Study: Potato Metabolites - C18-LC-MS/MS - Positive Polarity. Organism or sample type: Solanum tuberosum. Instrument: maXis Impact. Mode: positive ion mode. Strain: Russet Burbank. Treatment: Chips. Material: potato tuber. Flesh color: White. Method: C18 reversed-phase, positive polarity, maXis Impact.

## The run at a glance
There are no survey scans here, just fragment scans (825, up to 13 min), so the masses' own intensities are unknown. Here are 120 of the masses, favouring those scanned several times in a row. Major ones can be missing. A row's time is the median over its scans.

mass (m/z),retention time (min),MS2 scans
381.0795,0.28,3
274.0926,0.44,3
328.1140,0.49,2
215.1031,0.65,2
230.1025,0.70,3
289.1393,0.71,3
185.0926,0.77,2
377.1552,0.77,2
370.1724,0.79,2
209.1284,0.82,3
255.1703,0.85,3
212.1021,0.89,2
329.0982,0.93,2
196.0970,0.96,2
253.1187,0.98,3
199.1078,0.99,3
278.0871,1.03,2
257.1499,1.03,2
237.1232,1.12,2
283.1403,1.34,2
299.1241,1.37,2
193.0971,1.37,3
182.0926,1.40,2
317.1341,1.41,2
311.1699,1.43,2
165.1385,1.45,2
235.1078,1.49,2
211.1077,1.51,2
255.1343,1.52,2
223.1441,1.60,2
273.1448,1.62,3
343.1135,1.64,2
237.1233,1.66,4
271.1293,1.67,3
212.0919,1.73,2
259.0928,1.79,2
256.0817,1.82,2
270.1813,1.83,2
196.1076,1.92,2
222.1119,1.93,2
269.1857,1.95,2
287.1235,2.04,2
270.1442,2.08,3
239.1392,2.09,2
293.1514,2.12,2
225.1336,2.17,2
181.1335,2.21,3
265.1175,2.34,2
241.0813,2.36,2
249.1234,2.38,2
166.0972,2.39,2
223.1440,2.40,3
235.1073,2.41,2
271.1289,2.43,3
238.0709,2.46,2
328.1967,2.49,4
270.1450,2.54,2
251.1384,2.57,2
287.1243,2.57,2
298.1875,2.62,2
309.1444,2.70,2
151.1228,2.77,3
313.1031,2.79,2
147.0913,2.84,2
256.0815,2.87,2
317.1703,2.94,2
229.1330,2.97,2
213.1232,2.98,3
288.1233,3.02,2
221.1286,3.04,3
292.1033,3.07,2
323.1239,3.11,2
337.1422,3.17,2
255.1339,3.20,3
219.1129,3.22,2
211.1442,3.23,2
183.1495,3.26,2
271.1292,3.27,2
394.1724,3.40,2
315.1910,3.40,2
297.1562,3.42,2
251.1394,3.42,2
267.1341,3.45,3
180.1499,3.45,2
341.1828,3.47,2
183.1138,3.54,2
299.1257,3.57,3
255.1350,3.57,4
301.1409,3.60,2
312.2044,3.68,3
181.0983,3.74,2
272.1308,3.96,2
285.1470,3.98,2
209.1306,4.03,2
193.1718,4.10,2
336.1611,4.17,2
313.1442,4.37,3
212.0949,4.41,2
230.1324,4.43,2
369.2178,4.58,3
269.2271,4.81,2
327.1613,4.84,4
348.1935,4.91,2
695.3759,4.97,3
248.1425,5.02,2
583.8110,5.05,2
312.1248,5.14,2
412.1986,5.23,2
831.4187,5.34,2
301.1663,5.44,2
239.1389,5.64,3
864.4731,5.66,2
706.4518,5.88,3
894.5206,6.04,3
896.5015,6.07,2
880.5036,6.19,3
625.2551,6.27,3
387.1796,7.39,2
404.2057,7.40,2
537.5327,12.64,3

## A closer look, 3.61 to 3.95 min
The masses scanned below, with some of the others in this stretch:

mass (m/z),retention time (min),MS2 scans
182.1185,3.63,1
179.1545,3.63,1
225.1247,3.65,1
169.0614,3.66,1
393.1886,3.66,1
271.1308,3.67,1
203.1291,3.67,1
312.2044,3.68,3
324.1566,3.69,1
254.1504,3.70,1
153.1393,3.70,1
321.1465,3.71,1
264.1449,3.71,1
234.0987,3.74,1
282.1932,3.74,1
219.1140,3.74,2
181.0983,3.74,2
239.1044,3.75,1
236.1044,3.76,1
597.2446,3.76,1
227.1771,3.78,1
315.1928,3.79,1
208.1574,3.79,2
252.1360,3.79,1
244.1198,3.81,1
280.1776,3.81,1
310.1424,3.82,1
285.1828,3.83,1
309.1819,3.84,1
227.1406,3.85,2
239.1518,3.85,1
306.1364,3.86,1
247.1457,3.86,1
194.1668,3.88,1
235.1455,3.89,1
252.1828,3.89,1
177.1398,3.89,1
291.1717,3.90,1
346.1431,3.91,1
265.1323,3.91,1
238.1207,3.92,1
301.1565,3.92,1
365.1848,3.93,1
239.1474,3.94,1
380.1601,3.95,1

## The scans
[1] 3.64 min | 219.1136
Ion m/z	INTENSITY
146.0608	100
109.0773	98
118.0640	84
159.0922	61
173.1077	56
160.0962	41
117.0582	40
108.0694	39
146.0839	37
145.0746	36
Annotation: Likely formula C12H14N2O2 ([M+H]+, ion C12H15N2O2+).
Peak formulas, by exact mass: 173.1077 C11H13N2+ loss of CH2O2; 159.0922 C10H11N2+ loss of C2H4O2; 146.0839 C9H10N2+•; 146.0608 C9H8NO+ loss of C3H7NO; 118.0640 C8H8N+; 117.0582 C8H7N+•; 108.0694 C6H8N2+•

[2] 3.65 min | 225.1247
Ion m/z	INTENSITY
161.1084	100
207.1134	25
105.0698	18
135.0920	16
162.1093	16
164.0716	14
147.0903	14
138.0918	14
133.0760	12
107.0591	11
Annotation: Likely formula C11H16N2O3 ([M+H]+, ion C11H17N2O3+). A better scan would help confirm this.
Peak formulas, by exact mass: 207.1134 C11H15N2O2+ loss of H2O; 164.0716 C9H10NO2+ loss of C2H7NO; 161.1084 C10H13N2+ loss of CH2O2 + H2O; 138.0918 C8H12NO+ loss of C3H5NO2; 133.0760 C8H9N2+ loss of C3H8O3; 107.0591 C6H7N2+; 105.0698 C8H9+

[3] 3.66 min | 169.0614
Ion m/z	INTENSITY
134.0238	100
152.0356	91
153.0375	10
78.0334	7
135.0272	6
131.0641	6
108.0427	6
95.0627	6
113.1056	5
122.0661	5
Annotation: Ion formula probably C7H9N2O3+. The call may need more than this one scan.

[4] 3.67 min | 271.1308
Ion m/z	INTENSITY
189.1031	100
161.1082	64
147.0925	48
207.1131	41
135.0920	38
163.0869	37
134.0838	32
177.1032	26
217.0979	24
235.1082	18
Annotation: Likely formula C12H18N2O5 ([M+H]+, ion C12H19N2O5+).
Peak formulas, by exact mass: 235.1082 C12H15N2O3+ loss of 2 H2O; 217.0979 C12H13N2O2+ loss of 3 H2O; 207.1131 C11H15N2O2+ loss of CH2O2 + H2O; 189.1031 C11H13N2O+; 177.1032 C10H13N2O+ loss of C2H6O4; 163.0869 C9H11N2O+; 161.1082 C10H13N2+; 134.0838 C8H10N2+•

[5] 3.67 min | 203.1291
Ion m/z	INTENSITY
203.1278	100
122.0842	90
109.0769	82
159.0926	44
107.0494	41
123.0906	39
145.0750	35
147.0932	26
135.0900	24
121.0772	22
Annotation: Likely formula C11H14N4 ([M+H]+, ion C11H15N4+).

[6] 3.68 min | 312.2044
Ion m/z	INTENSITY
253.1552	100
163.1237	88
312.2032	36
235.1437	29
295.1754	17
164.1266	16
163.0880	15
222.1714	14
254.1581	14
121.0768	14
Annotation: Ion formula probably C14H26N5O3+.
Peak formulas, by exact mass: 312.2032 precursor; 295.1754 C14H23N4O3+ loss of NH3; 253.1552 C13H21N2O3+ loss of CH5N3; 235.1437 C13H19N2O2+ loss of CH7N3O; 222.1714 C11H20N5+ loss of C3H6O3; 163.1237 C10H15N2+; 121.0768 C7H9N2+

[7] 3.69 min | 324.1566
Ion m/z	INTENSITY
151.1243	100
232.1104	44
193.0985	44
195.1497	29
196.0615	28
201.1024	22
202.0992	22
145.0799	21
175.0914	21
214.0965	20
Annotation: Unassigned.

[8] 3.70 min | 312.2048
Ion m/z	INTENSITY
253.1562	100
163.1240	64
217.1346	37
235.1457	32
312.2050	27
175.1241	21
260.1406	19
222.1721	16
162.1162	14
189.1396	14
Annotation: Ion formula probably C14H26N5O3+.
Peak formulas, by exact mass: 312.2050 precursor; 253.1562 C13H21N2O3+ loss of CH5N3; 235.1457 C13H19N2O2+ loss of CH7N3O; 222.1721 C11H20N5+ loss of C3H6O3; 217.1346 C13H17N2O+; 189.1396 C12H17N2+; 175.1241 C11H15N2+; 163.1240 C10H15N2+; 162.1162 C10H14N2+•

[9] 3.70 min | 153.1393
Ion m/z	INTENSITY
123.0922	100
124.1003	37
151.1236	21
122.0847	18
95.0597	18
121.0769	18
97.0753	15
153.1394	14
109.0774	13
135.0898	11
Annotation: Ion formula C9H17N2+; adduct and structure open.
Peak formulas, by exact mass: 153.1394 precursor; 123.0922 C7H11N2+ loss of C2H6; 97.0753 C5H9N2+ loss of C4H8; 95.0597 C5H7N2+ loss of C4H10

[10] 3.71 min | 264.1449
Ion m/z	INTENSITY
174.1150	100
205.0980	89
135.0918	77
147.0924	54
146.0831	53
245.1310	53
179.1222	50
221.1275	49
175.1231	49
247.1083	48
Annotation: Unknown.

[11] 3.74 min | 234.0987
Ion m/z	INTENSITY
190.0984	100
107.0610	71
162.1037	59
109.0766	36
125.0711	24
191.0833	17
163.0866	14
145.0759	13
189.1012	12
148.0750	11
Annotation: Candidate ion formulas, none certain: C10H12N5O2+, score 0.75. Assuming C10H12N5O2+: assigned product ions: 163.0866 C9H11N2O+, 162.1037 C9H12N3+, 145.0759 C9H9N2+, 125.0711 C6H9N2O+, 109.0766 C6H9N2+, 107.0610 C6H7N2+.

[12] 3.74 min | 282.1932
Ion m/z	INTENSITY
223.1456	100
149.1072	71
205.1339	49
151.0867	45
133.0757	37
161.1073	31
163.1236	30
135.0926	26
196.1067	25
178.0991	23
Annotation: Small ions: 133.0757 C8H9N2+. Candidate ion formulas, none certain: C13H24N5O2+, score 0.15.

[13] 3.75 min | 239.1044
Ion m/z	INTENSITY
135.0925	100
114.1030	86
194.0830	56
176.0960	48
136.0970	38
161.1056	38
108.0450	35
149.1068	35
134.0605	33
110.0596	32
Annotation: Ion formula probably C11H15N2O4+. A better scan would help confirm this.

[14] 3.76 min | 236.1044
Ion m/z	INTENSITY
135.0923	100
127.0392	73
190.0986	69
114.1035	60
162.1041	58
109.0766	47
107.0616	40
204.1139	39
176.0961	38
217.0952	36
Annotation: Ion formula probably C11H14N3O3+. A better scan would help confirm this.

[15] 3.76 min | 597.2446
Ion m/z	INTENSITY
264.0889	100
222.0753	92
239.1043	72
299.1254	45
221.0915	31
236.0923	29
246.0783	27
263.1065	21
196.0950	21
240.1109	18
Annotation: Ion formula probably C26H37N4O12+.
Peak formulas, by exact mass: 264.0889 C16H12N2O2+•; 263.1065 C18H15O2+; 246.0783 C16H10N2O+•; 240.1109 C11H16N2O4+•; 239.1043 C11H15N2O4+; 236.0923 C12H14NO4+; 222.0753 C11H12NO4+; 221.0915 C11H13N2O3+

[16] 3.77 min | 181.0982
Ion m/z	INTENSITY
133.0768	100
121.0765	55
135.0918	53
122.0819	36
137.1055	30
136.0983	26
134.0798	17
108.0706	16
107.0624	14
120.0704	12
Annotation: Ion formula probably C9H13N2O2+. A better scan would help confirm this.
Peak formulas, by exact mass: 136.0983 C8H12N2+•; 133.0768 C8H9N2+ loss of CH4O2; 121.0765 C7H9N2+ loss of C2H4O2

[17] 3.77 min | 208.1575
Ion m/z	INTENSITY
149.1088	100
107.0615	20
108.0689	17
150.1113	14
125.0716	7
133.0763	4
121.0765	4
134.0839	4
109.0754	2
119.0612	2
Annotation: Likely formula C10H17N5 ([M+H]+, ion C10H18N5+).

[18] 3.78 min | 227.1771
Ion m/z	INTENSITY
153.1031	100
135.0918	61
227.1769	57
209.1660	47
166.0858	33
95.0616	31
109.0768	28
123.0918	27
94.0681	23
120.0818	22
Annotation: Likely formula C12H22N2O2 ([M+H]+, ion C12H23N2O2+). A better scan would help confirm this.
Peak formulas, by exact mass: 227.1769 precursor; 209.1660 C12H21N2O+ loss of H2O; 153.1031 C8H13N2O+ loss of C4H10O; 123.0918 C7H11N2+; 120.0818 C8H10N+; 109.0768 C6H9N2+

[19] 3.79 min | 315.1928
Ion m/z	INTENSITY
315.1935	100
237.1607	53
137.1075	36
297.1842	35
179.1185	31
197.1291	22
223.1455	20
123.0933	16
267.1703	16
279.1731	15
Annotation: Likely formula C15H26N2O5 ([M+H]+, ion C15H27N2O5+).
Peak formulas, by exact mass: 315.1935 precursor; 267.1703 C14H23N2O3+ loss of CH4O2; 237.1607 C13H21N2O2+ loss of C2H6O3; 223.1455 C12H19N2O2+ loss of C3H8O3; 197.1291 C10H17N2O2+; 179.1185 C10H15N2O+; 137.1075 C8H13N2+

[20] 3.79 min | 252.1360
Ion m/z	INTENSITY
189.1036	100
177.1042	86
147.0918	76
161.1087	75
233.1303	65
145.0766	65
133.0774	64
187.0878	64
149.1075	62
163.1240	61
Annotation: Precursor loses C2H5NO2 to 177.1042.

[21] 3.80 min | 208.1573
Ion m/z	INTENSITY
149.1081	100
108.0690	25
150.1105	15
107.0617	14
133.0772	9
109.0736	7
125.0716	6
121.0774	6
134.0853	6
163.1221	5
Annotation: Ion formula probably C10H18N5+. The call may need more than this one scan.
Peak formulas, by exact mass: 149.1081 C9H13N2+ loss of CH5N3; 133.0772 C8H9N2+ loss of C2H9N3; 108.0690 C6H8N2+•

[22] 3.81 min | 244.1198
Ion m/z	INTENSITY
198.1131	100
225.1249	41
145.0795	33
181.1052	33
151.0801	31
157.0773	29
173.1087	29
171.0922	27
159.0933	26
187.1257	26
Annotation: Precursor loses CH2O2 to 198.1131.

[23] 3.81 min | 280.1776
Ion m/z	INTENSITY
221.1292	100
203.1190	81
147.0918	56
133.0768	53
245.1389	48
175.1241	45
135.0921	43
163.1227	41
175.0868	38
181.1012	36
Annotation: Precursor loses H2O + NH3 to 245.1389. Small ions: 163.1227 C10H15N2+.

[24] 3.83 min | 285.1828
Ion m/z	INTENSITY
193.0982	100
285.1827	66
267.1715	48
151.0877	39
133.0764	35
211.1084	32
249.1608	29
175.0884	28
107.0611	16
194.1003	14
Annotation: Ion formula probably C14H25N2O4+.
Peak formulas, by exact mass: 285.1827 precursor; 267.1715 C14H23N2O3+ loss of H2O; 249.1608 C14H21N2O2+ loss of 2 H2O; 211.1084 C10H15N2O3+ loss of C4H10O; 151.0877 C8H11N2O+; 133.0764 C8H9N2+; 107.0611 C6H7N2+

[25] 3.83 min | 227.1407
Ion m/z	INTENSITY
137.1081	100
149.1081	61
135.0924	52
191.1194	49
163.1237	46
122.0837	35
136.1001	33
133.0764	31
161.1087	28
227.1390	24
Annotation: Likely formula C11H18N2O3 ([M+H]+, ion C11H19N2O3+). Class: Diazines.
Peak formulas, by exact mass: 227.1390 precursor; 163.1237 C10H15N2+ loss of CH2O2 + H2O; 149.1081 C9H13N2+ loss of C2H6O3; 137.1081 C8H13N2+ loss of C3H6O3; 136.1001 C8H12N2+•; 133.0764 C8H9N2+; 122.0837 C7H10N2+•

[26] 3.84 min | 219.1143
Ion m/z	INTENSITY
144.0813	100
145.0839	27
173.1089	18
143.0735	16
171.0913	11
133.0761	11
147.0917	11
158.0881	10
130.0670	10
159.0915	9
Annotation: Ion formula probably C12H15N2O2+.
Peak formulas, by exact mass: 171.0913 C11H11N2+ loss of CH4O2; 159.0915 C10H11N2+ loss of C2H4O2; 144.0813 C10H10N+ loss of C2H5NO2; 143.0735 C10H9N+•; 133.0761 C8H9N2+ loss of C4H6O2

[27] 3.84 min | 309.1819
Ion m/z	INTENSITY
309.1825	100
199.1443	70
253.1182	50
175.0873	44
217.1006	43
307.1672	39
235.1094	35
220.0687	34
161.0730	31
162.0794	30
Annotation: Precursor loses C4H8 to 253.1182. Candidate ion formulas, none certain: C16H25N2O4+, score 0.27.

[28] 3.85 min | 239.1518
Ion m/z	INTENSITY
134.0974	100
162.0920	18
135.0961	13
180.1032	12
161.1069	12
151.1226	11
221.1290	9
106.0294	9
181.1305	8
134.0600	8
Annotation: Small ions: 161.1069 C10H13N2+, 151.1226 C9H15N2+, 134.0974 C9H12N+.

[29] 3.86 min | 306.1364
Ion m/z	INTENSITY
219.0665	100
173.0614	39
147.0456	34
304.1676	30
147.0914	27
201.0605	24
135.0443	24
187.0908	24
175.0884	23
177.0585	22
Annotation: Unassigned.

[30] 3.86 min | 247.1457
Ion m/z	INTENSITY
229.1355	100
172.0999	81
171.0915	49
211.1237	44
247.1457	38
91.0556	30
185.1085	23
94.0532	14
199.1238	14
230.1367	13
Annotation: Ion formula C14H19N2O2+; adduct and structure open.
Peak formulas, by exact mass: 247.1457 precursor; 211.1237 C14H15N2+ loss of 2 H2O; 199.1238 C13H15N2+ loss of CH4O2; 185.1085 C12H13N2+ loss of C2H6O2; 172.0999 C11H12N2+•; 171.0915 C11H11N2+ loss of C3H8O2; 94.0532 C5H6N2+•

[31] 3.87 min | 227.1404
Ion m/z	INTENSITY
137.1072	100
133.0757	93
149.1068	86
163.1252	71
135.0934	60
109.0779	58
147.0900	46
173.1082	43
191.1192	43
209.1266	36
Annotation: Ion formula C11H19N2O3+; adduct and structure open. A better scan would help confirm this.

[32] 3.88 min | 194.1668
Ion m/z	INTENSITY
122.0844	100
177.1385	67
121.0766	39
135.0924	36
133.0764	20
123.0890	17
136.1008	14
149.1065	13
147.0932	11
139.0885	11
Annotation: Likely formula C11H19N3 ([M+H]+, ion C11H20N3+).
Peak formulas, by exact mass: 177.1385 C11H17N2+ loss of NH3; 149.1065 C9H13N2+ loss of C2H7N; 122.0844 C7H10N2+•; 121.0766 C7H9N2+ loss of C4H11N

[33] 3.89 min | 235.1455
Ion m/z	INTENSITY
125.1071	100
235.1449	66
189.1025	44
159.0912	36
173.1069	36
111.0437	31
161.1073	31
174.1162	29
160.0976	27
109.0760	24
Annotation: Ion formula probably C13H19N2O2+. The call may need more than this one scan.
Peak formulas, by exact mass: 235.1449 precursor; 189.1025 C11H13N2O+ loss of C2H6O; 174.1162 C11H14N2+•; 173.1069 C11H13N2+ loss of C2H6O2; 161.1073 C10H13N2+ loss of C3H6O2; 159.0912 C10H11N2+ loss of C3H8O2; 125.1071 C7H13N2+; 111.0437 C6H7O2+; 109.0760 C6H9N2+

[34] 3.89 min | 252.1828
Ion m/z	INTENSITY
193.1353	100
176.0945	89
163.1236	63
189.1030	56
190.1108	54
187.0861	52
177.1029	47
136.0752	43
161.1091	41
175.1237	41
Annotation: Ion formula probably C12H22N5O+. A better scan would help confirm this.

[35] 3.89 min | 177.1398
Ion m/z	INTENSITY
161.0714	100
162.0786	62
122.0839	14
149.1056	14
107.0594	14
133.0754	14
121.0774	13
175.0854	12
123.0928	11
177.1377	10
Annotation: Elutes with scan 32, and together they fit one molecule, C11H19N3, as [M+H]+ there and [M+H-NH3]+ here. The ion is then C11H17N2+.

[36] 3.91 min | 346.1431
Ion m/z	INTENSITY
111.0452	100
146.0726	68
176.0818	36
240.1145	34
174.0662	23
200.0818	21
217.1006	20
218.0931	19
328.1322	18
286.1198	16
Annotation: Precursor loses H2O to 328.1322, C5H7NO3 to 217.1006. Small ions: 111.0452 C6H7O2+. Candidate ion formulas, none certain: C14H24N3O5S+, score 0.25.

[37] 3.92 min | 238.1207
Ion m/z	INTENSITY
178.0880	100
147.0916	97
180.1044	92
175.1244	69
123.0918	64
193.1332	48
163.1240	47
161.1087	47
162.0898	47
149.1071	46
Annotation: Small ions: 123.0918 C7H11N2+.

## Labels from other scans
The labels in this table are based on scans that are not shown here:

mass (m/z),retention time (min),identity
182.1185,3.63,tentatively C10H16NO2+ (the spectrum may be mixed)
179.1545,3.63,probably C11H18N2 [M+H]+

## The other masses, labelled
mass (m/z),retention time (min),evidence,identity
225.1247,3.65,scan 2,probably C11H16N2O3 [M+H]+
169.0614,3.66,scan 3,tentatively C7H9N2O3+
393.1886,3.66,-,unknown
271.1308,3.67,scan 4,probably C12H18N2O5 [M+H]+
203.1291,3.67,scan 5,probably C11H14N4 [M+H]+
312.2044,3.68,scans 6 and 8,tentatively C14H26N5O3+
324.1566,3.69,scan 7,unknown
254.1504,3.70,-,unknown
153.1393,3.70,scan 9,C9H17N2+
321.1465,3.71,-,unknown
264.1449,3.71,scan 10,unknown
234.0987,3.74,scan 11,unknown
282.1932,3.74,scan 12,unknown
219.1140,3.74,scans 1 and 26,probably C12H14N2O2 [M+H]+
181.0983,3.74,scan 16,tentatively C9H13N2O2+
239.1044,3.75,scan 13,tentatively C11H15N2O4+
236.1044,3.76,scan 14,tentatively C11H14N3O3+
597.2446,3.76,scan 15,tentatively C26H37N4O12+
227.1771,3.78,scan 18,probably C12H22N2O2 [M+H]+
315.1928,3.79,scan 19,probably C15H26N2O5 [M+H]+
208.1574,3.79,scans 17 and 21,probably C10H17N5 [M+H]+
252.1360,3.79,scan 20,unknown
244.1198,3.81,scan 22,unknown
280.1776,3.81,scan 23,unknown
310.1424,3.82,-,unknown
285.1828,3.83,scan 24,tentatively C14H25N2O4+
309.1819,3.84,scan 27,unknown
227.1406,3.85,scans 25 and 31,probably C11H18N2O3 [M+H]+
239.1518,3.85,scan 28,unknown
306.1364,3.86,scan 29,unknown
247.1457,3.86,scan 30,C14H19N2O2+
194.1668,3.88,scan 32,probably C11H19N3 [M+H]+
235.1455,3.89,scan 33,tentatively C13H19N2O2+
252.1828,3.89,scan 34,tentatively C12H22N5O+
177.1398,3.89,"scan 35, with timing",probably [M+H-NH3]+ of the molecule that gives 194.1668 (C11H19N3)
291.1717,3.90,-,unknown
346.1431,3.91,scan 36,unknown
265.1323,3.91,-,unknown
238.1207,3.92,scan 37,unknown
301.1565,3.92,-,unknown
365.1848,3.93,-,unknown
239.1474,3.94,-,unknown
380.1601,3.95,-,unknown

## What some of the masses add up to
- At 3.88 min, 2 masses probably come from one molecule, C11H19N3: 194.1668 [M+H]+ and 177.1398 [M+H-NH3]+.